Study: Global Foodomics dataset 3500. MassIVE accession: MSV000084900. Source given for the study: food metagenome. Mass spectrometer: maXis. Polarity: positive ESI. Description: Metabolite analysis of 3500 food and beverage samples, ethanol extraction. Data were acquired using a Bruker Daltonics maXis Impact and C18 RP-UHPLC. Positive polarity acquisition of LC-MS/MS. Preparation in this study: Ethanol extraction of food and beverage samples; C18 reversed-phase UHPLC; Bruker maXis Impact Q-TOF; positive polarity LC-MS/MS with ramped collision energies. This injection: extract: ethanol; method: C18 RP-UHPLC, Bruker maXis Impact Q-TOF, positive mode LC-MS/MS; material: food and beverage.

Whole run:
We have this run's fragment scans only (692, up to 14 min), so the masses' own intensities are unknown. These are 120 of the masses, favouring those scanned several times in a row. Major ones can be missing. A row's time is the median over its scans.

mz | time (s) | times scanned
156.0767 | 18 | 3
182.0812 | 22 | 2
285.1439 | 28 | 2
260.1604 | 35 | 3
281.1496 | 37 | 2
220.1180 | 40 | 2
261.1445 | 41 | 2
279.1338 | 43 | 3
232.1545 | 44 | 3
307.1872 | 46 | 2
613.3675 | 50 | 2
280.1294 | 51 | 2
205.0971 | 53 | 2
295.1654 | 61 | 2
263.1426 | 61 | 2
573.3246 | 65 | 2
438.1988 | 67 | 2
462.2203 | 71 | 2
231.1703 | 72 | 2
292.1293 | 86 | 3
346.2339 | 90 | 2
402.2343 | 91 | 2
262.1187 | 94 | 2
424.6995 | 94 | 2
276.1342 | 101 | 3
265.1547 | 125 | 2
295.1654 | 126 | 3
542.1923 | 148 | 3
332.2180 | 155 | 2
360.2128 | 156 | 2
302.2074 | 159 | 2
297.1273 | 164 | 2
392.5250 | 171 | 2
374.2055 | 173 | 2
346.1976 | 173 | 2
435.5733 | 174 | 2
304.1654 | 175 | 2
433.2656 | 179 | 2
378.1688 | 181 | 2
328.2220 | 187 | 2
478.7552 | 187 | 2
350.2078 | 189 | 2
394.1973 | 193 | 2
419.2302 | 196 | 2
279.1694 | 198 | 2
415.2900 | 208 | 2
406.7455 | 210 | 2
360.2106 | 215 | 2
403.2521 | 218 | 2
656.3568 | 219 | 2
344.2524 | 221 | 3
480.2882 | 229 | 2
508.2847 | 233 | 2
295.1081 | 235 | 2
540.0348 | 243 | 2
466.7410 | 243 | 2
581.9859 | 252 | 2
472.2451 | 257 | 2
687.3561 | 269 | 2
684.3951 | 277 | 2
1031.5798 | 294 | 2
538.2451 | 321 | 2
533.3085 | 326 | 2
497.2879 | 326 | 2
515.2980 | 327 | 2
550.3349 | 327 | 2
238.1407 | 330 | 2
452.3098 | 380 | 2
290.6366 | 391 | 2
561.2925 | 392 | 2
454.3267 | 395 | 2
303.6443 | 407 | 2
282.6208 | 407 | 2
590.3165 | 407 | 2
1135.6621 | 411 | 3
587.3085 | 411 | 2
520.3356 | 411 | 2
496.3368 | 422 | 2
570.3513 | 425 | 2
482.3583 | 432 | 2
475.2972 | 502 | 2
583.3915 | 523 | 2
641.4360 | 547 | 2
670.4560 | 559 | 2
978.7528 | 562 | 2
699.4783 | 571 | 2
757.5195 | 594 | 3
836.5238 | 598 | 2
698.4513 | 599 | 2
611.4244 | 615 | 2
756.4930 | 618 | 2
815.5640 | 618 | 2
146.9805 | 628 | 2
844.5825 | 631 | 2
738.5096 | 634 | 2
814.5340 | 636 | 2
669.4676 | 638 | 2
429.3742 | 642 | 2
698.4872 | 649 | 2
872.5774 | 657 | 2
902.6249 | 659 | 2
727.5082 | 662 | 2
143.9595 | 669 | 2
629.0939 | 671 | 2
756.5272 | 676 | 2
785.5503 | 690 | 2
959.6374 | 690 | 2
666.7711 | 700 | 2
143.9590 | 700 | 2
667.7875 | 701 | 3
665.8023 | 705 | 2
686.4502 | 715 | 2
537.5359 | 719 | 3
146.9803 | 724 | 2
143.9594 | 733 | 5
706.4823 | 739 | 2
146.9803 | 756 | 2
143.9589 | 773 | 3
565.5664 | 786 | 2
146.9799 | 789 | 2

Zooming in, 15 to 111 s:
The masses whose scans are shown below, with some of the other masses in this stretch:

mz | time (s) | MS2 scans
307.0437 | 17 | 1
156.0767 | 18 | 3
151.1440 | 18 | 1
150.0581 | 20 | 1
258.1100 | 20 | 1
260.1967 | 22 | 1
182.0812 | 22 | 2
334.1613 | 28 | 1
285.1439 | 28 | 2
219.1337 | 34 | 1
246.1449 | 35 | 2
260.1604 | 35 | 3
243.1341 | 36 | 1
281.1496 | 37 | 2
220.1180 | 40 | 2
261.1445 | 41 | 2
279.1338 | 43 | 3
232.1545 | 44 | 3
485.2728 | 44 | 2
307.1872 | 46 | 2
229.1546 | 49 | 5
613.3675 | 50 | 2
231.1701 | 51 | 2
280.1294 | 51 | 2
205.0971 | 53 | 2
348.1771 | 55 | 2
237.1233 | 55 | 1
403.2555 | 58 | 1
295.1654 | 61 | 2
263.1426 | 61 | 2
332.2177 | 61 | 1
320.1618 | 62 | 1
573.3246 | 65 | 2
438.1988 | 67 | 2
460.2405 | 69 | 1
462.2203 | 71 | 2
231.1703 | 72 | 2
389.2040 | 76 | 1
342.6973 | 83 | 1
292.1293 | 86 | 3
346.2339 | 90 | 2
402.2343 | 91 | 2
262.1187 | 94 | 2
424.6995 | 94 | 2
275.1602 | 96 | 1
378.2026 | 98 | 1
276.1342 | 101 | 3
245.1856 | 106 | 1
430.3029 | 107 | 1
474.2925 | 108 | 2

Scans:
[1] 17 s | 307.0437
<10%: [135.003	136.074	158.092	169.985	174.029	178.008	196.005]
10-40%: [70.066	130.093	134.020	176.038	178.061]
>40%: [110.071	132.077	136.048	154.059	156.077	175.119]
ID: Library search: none. No formula scored well. Fragments with one fitting formula: 70.066 C4H8N+.

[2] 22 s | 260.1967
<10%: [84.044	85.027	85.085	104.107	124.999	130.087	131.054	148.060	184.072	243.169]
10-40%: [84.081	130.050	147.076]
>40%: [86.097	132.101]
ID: Likely formula C12H25N3O3 ([M+H]+, ion C12H26N3O3+). Likely class: Carboxylic acids and derivatives.
Peaks:
m/z 84.044 C4H6NO+
m/z 84.081 C5H10N+
m/z 86.097 C5H12N+
m/z 104.107 C5H14NO+
m/z 130.050 C5H8NO3+
m/z 130.087 C6H12NO2+
m/z 132.101 C6H14NO2+
m/z 147.076 C5H11N2O3+

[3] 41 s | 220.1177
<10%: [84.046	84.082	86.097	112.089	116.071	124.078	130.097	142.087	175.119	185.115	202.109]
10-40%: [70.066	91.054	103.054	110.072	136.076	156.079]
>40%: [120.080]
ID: [M+H]+ of C9H17NO5; a weak lead is pantothenic acid, CC(C)(CO)C(O)C(=O)NCCC(=O)O or something close to it. A better scan would help confirm this.
Possible structures for C9H17NO5 [M+H]+ (probability):
pantothenic acid, CC(C)(CO)C(O)C(=O)NCCC(=O)O: 35%
other: 65%
Peaks:
m/z 70.066 C4H8N+
m/z 84.082 C5H10N+
m/z 86.097 C5H12N+
m/z 91.054 C7H7+
m/z 103.054 C8H7+
m/z 116.071 C5H10NO2+
m/z 136.076 C8H10NO+
m/z 142.087 C7H12NO2+ loss of C2H6O3
m/z 202.109 C9H16NO4+ loss of H2O

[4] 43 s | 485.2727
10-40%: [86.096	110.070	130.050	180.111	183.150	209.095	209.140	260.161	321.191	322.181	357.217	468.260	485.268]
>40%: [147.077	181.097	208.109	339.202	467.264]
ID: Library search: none. Ranked ion formulas (unconfirmed): C26H37N4O5+ 0.10. Losses from the precursor: H2O to 467.264. Fragments with one fitting formula: 86.096 C5H12N+. Possible markers: 86.096 (leucine or isoleucine immonium).

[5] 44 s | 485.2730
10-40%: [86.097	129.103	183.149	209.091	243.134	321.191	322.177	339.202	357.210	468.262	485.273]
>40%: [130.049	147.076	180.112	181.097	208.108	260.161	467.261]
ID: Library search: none. Ranked ion formulas (unconfirmed): C26H37N4O5+ 0.11. Losses from the precursor: H2O to 467.261. Fragments with one fitting formula: 86.097 C5H12N+. Possible markers: 86.097 (leucine or isoleucine immonium).

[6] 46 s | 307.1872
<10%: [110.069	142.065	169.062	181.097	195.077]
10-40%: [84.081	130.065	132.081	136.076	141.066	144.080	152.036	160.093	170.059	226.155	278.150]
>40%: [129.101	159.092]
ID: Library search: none. No formula scored well. Fragments with one fitting formula: 84.081 C5H10N+. Possible markers: 84.081 (lysine or pipecolate immonium).

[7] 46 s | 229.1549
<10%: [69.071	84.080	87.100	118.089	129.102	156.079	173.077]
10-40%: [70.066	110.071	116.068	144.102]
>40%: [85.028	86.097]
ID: Ion formula C11H21N2O3+; adduct and structure open. A better scan would help confirm this.
Peaks:
m/z 69.071 C5H9+
m/z 70.066 C4H8N+
m/z 84.080 C5H10N+
m/z 85.028 C4H5O2+
m/z 86.097 C5H12N+
m/z 144.102 C7H14NO2+ loss of C4H7NO

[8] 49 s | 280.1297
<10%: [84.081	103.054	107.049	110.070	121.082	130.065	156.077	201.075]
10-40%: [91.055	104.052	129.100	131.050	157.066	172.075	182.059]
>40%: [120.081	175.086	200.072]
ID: Level 3: C13H17N3O4 | [M+H]+ | asparaginyl-phenylalanine or isomer | NC(=O)CC(N)C(=O)NC(Cc1ccccc1)C(=O)O. (Carboxylic acids and derivatives).
Peaks:
m/z 84.081 C5H10N+
m/z 91.055 C7H7+
m/z 103.054 C8H7+
m/z 107.049 C7H7O+
m/z 130.065 C9H8N+
m/z 131.050 C9H7O+
m/z 157.066 C11H9O+
m/z 172.075 C11H10NO+
m/z 175.086 C10H11N2O+
m/z 182.059 C12H8NO+
m/z 200.072 C12H10NO2+

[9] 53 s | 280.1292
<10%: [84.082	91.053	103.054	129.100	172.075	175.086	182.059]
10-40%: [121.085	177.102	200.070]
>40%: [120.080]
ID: Likely asparaginyl-phenylalanine, NC(=O)CC(N)C(=O)NC(Cc1ccccc1)C(=O)O or a close isomer (C13H17N3O4, [M+H]+). Likely class: Carboxylic acids and derivatives.
Possible structures for C13H17N3O4 [M+H]+ (probability):
asparaginyl-phenylalanine, NC(=O)CC(N)C(=O)NC(Cc1ccccc1)C(=O)O: 35%
other: 65%
Peaks:
m/z 172.075 C11H10NO+
m/z 175.086 C10H11N2O+
m/z 177.102 C10H13N2O+
m/z 182.059 C12H8NO+
m/z 200.070 C12H10NO2+

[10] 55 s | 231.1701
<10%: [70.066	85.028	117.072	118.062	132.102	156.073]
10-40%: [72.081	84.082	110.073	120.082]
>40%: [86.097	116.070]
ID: [M+H]+ of C11H22N2O3; a weak lead is H-Ile-Val-OH, CCC(C)C(N)C(=O)NC(C(=O)O)C(C)C or something close to it. Likely class: Carboxylic acids and derivatives.
Possible structures for C11H22N2O3 [M+H]+ (probability):
H-Ile-Val-OH, CCC(C)C(N)C(=O)NC(C(=O)O)C(C)C: 11%
Leucylvaline, CC(C)CC(N)C(=O)NC(C(=O)O)C(C)C: 9%
other: 80%
Peaks:
m/z 70.066 C4H8N+
m/z 72.081 C4H10N+
m/z 84.082 C5H10N+
m/z 85.028 C4H5O2+
m/z 86.097 C5H12N+
m/z 116.070 C5H10NO2+
m/z 132.102 C6H14NO2+ loss of C5H9NO

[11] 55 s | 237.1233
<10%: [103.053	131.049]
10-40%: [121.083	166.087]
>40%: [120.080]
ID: Likely formula C12H16N2O3 ([M+H]+, ion C12H17N2O3+). Likely class: Carboxylic acids and derivatives.
Possible structures for C12H16N2O3 [M+H]+ (probability):
2-(ethylcarbamoylamino)-3-phenylpropanoic acid, CCNC(=O)NC(Cc1ccccc1)C(=O)O: 14%
Ala-phe, CC(N)C(=O)NC(Cc1ccccc1)C(=O)O: 11%
beta-Ala-Phe, NCCC(=O)NC(Cc1ccccc1)C(=O)O: 5%
other: 70%
Peaks:
m/z 103.053 C8H7+
m/z 166.087 C9H12NO2+ loss of C3H5NO

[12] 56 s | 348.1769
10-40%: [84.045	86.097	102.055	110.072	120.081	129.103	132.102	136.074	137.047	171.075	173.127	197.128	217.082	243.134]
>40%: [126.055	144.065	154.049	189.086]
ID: Likely formula C14H25N3O7 ([M+H]+, ion C14H26N3O7+).
Possible structures for C14H25N3O7 [M+H]+ (probability):
Ser-Glu-Leu, CC(C)CC(NC(=O)C(CCC(=O)O)NC(=O)C(N)CO)C(=O)O: 12%
Ser-Glu-Ile, CCC(C)C(NC(=O)C(CCC(=O)O)NC(=O)C(N)CO)C(=O)O: 10%
other: 78%
Peaks:
m/z 84.045 C4H6NO+
m/z 86.097 C5H12N+
m/z 102.055 C4H8NO2+
m/z 126.055 C6H8NO2+
m/z 132.102 C6H14NO2+
m/z 136.074 C8H10NO+
m/z 144.065 C6H10NO3+
m/z 154.049 C7H8NO3+
m/z 171.075 C7H11N2O3+
m/z 173.127 C8H17N2O2+
m/z 189.086 C7H13N2O4+
m/z 197.128 C10H17N2O2+
m/z 217.082 C8H13N2O5+
m/z 243.134 C11H19N2O4+

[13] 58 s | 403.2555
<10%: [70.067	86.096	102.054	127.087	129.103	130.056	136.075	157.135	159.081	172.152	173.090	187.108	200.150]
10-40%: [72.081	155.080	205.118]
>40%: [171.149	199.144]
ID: Likely formula C18H34N4O6 ([M+H]+, ion C18H35N4O6+). Likely class: Polypeptides.
Peaks:
m/z 72.081 C4H10N+
m/z 86.096 C5H12N+
m/z 102.054 C4H8NO2+
m/z 127.087 C6H11N2O+
m/z 136.075 C8H10NO+
m/z 155.080 C7H11N2O2+
m/z 159.081 C11H11O+
m/z 171.149 C9H19N2O+
m/z 173.090 C7H13N2O3+
m/z 187.108 C8H15N2O3+
m/z 199.144 C10H19N2O2+
m/z 205.118 C8H17N2O4+

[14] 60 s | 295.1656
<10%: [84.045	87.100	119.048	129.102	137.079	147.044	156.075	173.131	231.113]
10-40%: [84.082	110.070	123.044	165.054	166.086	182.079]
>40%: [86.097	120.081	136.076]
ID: [M+H]+ of C15H22N2O4; a weak lead is H-Leu-Tyr-OH, CC(C)CC(N)C(=O)NC(Cc1ccc(O)cc1)C(=O)O or something close to it. Likely class: Carboxylic acids and derivatives.
Peaks:
m/z 84.045 C4H6NO+
m/z 84.082 C5H10N+
m/z 86.097 C5H12N+
m/z 119.048 C8H7O+
m/z 123.044 C7H7O2+
m/z 136.076 C8H10NO+
m/z 147.044 C9H7O2+
m/z 165.054 C9H9O3+
m/z 166.086 C9H12NO2+
m/z 173.131 C13H17+
m/z 182.079 C9H12NO3+
m/z 231.113 C13H15N2O2+

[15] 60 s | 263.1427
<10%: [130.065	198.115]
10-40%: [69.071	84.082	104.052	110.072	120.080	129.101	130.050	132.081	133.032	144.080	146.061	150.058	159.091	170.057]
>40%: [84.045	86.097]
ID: [M+H]+ of C11H22N2O3S; a weak lead is Leu-met, CSCCC(NC(=O)C(N)CC(C)C)C(=O)O or something close to it. Likely class: Carboxylic acids and derivatives.
Peaks:
m/z 69.071 C5H9+
m/z 84.045 C4H6NO+
m/z 84.082 C5H10N+
m/z 86.097 C5H12N+
m/z 104.052 C4H10NS+
m/z 130.050 C5H8NO3+
m/z 130.065 C9H8N+
m/z 132.081 C9H10N+
m/z 133.032 C5H9O2S+
m/z 144.080 C10H10N+
m/z 150.058 C5H12NO2S+
m/z 159.091 C10H11N2+

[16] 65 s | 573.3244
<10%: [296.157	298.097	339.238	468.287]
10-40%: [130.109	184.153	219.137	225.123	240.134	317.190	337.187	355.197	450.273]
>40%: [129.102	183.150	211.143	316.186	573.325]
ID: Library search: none. No formula scored well.

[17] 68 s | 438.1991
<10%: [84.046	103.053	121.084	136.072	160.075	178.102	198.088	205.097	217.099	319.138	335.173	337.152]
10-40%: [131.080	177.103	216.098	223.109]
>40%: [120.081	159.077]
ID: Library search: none. Ranked ion formulas (unconfirmed): C24H28N3O5+ 0.12.

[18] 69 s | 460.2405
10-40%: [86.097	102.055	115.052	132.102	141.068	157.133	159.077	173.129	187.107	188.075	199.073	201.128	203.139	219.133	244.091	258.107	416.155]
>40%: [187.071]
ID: Likely formula C19H33N5O8 ([M+H]+, ion C19H34N5O8+). A better scan would help confirm this.
Peaks:
m/z 86.097 C5H12N+
m/z 102.055 C4H8NO2+
m/z 115.052 C9H7+
m/z 132.102 C6H14NO2+
m/z 141.068 C11H9+
m/z 157.133 C8H17N2O+
m/z 159.077 C6H11N2O3+
m/z 173.129 C8H17N2O2+
m/z 187.071 C7H11N2O4+
m/z 187.107 C8H15N2O3+
m/z 201.128 C14H17O+
m/z 203.139 C9H19N2O3+
m/z 219.133 C9H19N2O4+
m/z 244.091 C9H14N3O5+
m/z 258.107 C10H16N3O5+

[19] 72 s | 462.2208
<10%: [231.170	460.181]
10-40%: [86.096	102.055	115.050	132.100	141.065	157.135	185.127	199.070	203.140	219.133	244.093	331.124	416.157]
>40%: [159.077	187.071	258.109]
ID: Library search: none. No formula scored well. Fragments with one fitting formula: 102.055 C4H8NO2+, 86.096 C5H12N+.

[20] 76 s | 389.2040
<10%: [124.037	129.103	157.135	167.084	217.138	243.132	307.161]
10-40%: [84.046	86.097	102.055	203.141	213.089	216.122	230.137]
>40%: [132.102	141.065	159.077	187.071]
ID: Likely formula C16H28N4O7 ([M+H]+, ion C16H29N4O7+).
Peaks:
m/z 84.046 C4H6NO+
m/z 86.097 C5H12N+
m/z 102.055 C4H8NO2+
m/z 132.102 C6H14NO2+
m/z 141.065 C6H9N2O2+
m/z 157.135 C8H17N2O+
m/z 159.077 C6H11N2O3+
m/z 167.084 C13H11+
m/z 187.071 C7H11N2O4+
m/z 213.089 C14H13O2+
m/z 216.122 C10H18NO4+
m/z 230.137 C11H20NO4+
m/z 243.132 C11H19N2O4+

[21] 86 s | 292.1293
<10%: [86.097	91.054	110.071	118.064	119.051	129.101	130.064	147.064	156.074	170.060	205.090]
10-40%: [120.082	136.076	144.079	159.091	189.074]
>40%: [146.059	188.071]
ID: Ion formula C14H18N3O4+; adduct and structure open. Likely class: Carboxylic acids and derivatives.
Peaks:
m/z 86.097 C5H12N+
m/z 91.054 C7H7+
m/z 110.071 C5H8N3+
m/z 118.064 C8H8N+
m/z 119.051 C8H7O+
m/z 130.064 C9H8N+
m/z 136.076 C8H10NO+
m/z 144.079 C10H10N+
m/z 146.059 C9H8NO+
m/z 159.091 C10H11N2+
m/z 170.060 C11H8NO+
m/z 188.071 C11H10NO2+

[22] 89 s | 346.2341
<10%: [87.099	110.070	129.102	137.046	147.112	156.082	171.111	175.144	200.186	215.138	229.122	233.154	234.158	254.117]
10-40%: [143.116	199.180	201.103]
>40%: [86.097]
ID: Likely formula C16H31N3O5 ([M+H]+, ion C16H32N3O5+).
Peaks:
m/z 86.097 C5H12N+
m/z 110.070 C5H8N3+
m/z 137.046 C4H9O5+
m/z 143.116 C7H15N2O+
m/z 147.112 C6H15N2O2+
m/z 156.082 C11H10N+
m/z 171.111 C8H15N2O2+
m/z 175.144 C8H19N2O2+
m/z 199.180 C11H23N2O+
m/z 215.138 C10H19N2O3+
m/z 233.154 C15H21O2+
m/z 234.158 C13H20N3O+

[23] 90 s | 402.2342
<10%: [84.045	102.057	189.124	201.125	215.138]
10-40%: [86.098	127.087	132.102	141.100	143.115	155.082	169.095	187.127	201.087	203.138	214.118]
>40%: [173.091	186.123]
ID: Likely formula C17H31N5O6 ([M+H]+, ion C17H32N5O6+).
Peaks:
m/z 84.045 C4H6NO+
m/z 86.098 C5H12N+
m/z 127.087 C6H11N2O+
m/z 132.102 C6H14NO2+
m/z 155.082 C7H11N2O2+
m/z 173.091 C7H13N2O3+
m/z 186.123 C8H16N3O2+
m/z 189.124 C8H17N2O3+
m/z 201.087 C8H13N2O4+
m/z 203.138 C9H19N2O3+
m/z 214.118 C9H16N3O3+
m/z 215.138 C10H19N2O3+

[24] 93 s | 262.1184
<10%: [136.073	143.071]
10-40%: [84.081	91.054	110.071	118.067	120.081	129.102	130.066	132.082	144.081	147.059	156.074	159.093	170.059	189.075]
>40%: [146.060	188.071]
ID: Likely Glycyl-tryptophan, NCC(=O)NC(Cc1c[nH]c2ccccc12)C(=O)O or a close isomer (C13H15N3O3, [M+H]+). Likely class: Carboxylic acids and derivatives.
Peaks:
m/z 84.081 C5H10N+
m/z 91.054 C7H7+
m/z 110.071 C5H8N3+
m/z 130.066 C9H8N+
m/z 132.082 C9H10N+
m/z 136.073 C3H10N3O3+
m/z 143.071 C7H11O3+
m/z 144.081 C10H10N+
m/z 146.060 C9H8NO+
m/z 159.093 C10H11N2+
m/z 170.059 C11H8NO+ loss of C2H8N2O2
m/z 188.071 C11H10NO2+ loss of C2H6N2O

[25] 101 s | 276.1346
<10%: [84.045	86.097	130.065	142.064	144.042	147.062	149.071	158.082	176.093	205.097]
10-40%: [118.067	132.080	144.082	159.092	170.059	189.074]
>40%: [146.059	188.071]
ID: Likely Alanyl-tryptophan, CC(N)C(=O)NC(Cc1c[nH]c2ccccc12)C(=O)O or a close isomer (C14H17N3O3, [M+H]+). Likely class: Carboxylic acids and derivatives.
Peaks:
m/z 130.065 C9H8N+
m/z 132.080 C9H10N+
m/z 142.064 C10H8N+
m/z 144.082 C10H10N+
m/z 146.059 C9H8NO+
m/z 158.082 C7H12NO3+
m/z 159.092 C10H11N2+
m/z 170.059 C11H8NO+
m/z 188.071 C11H10NO2+ loss of C3H8N2O
m/z 205.097 C11H13N2O2+ loss of C3H5NO

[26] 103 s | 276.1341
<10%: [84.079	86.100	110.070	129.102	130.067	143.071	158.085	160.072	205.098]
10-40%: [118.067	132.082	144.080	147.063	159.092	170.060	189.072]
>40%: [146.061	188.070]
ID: Likely Alanyl-tryptophan, CC(N)C(=O)NC(Cc1c[nH]c2ccccc12)C(=O)O or a close isomer (C14H17N3O3, [M+H]+). Likely class: Carboxylic acids and derivatives.
Peaks:
m/z 110.070 C5H8N3+
m/z 132.082 C9H10N+
m/z 143.071 C7H11O3+
m/z 144.080 C10H10N+
m/z 146.061 C9H8NO+
m/z 159.092 C10H11N2+
m/z 170.060 C11H8NO+
m/z 188.070 C11H10NO2+ loss of C3H8N2O
m/z 205.098 C11H13N2O2+ loss of C3H5NO

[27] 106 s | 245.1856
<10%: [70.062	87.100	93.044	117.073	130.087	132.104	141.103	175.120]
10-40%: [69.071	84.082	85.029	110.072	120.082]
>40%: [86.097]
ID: Level 3: C12H24N2O3 | [M+H]+ | Leucylleucine or isomer | CC(C)CC(N)C(=O)NC(CC(C)C)C(=O)O Alternative with the same formula: H-Leu-Ile-OH (CCC(C)C(NC(=O)C(N)CC(C)C)C(=O)O). (Organic acids and derivatives / Carboxylic acids and derivatives).
Peaks:
m/z 84.082 C5H10N+
m/z 86.097 C5H12N+

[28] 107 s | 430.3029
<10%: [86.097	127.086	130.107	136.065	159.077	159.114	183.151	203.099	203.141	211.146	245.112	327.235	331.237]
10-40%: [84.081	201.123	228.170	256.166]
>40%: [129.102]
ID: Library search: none. No formula scored well. Fragments with one fitting formula: 86.097 C5H12N+, 84.081 C5H10N+.

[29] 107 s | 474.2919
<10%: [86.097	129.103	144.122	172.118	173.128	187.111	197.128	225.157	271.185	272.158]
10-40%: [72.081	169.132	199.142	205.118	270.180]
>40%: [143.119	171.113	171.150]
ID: Likely formula C21H39N5O7 ([M+H]+, ion C21H40N5O7+).
Peaks:
m/z 72.081 C4H10N+
m/z 86.097 C5H12N+
m/z 143.119 C7H15N2O+
m/z 169.132 C9H17N2O+
m/z 171.113 C8H15N2O2+
m/z 171.150 C9H19N2O+
m/z 173.128 C8H17N2O2+
m/z 187.111 C13H15O+
m/z 197.128 C10H17N2O2+
m/z 199.142 C10H19N2O2+
m/z 205.118 C8H17N2O4+
m/z 270.180 C13H24N3O3+

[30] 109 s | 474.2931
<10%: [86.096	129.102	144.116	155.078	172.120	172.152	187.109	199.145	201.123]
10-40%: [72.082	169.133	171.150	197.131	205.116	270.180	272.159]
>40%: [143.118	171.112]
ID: Likely formula C21H39N5O7 ([M+H]+, ion C21H40N5O7+).
Peaks:
m/z 72.082 C4H10N+
m/z 86.096 C5H12N+
m/z 143.118 C7H15N2O+
m/z 169.133 C9H17N2O+
m/z 171.112 C8H15N2O2+
m/z 171.150 C9H19N2O+
m/z 172.120 C6H14N5O+
m/z 197.131 C15H17+
m/z 199.145 C10H19N2O2+
m/z 201.123 C9H17N2O3+
m/z 270.180 C13H24N3O3+

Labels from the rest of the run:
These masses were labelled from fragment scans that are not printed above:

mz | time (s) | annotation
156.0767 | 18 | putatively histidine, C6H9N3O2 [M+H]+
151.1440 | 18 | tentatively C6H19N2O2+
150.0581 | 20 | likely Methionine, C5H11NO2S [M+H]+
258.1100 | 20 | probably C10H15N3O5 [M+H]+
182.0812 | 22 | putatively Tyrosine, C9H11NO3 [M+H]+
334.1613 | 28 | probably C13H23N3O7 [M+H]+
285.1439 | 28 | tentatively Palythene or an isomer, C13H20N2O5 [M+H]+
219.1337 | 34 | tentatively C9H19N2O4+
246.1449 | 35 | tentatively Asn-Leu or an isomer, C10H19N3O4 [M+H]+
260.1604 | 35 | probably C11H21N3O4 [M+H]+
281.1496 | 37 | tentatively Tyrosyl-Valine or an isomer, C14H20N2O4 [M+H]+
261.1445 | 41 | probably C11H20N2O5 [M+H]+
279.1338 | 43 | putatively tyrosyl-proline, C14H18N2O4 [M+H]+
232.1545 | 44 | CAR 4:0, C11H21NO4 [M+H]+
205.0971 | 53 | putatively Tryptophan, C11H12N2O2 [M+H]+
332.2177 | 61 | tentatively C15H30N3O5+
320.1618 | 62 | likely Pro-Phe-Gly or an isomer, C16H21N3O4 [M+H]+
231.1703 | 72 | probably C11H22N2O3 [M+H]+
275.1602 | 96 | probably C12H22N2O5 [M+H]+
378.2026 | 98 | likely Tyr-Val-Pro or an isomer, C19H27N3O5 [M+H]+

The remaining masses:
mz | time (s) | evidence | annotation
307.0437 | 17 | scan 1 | unknown
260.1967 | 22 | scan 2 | probably C12H25N3O3 [M+H]+
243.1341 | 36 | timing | probably [M+H-NH3]+ of the molecule that gives 260.1604 (C11H21N3O4)
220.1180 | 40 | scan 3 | tentatively pantothenic acid or an isomer, C9H17NO5 [M+H]+
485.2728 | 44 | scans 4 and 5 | unknown
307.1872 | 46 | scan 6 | unknown
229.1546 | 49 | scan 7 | probably C11H21N2O3+
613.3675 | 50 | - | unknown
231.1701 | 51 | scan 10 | tentatively H-Ile-Val-OH or an isomer, C11H22N2O3 [M+H]+
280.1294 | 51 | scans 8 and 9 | likely asparaginyl-phenylalanine or an isomer, C13H17N3O4 [M+H]+
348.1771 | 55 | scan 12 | probably C14H25N3O7 [M+H]+
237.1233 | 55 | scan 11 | probably C12H16N2O3 [M+H]+
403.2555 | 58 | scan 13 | probably C18H34N4O6 [M+H]+
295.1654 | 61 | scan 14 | tentatively H-Leu-Tyr-OH or an isomer, C15H22N2O4 [M+H]+
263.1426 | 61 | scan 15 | tentatively Leu-met or an isomer, C11H22N2O3S [M+H]+
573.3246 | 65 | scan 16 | unknown
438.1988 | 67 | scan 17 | unknown
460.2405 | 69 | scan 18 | probably C19H33N5O8 [M+H]+
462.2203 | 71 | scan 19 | unknown
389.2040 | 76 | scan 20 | probably C16H28N4O7 [M+H]+
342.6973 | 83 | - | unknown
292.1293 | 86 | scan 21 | C14H18N3O4+
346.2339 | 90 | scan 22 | probably C16H31N3O5 [M+H]+
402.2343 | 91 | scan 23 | probably C17H31N5O6 [M+H]+
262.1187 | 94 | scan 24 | likely Glycyl-tryptophan or an isomer, C13H15N3O3 [M+H]+
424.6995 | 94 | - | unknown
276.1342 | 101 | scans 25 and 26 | likely Alanyl-tryptophan or an isomer, C14H17N3O3 [M+H]+
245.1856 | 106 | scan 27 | tentatively Leucylleucine or an isomer, C12H24N2O3 [M+H]+
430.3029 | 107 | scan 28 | unknown
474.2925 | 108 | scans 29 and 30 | probably C21H39N5O7 [M+H]+

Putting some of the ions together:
- At 35 s, 2 masses probably come from one molecule, C11H21N3O4: 260.1604 [M+H]+ and 243.1341 [M+H-NH3]+.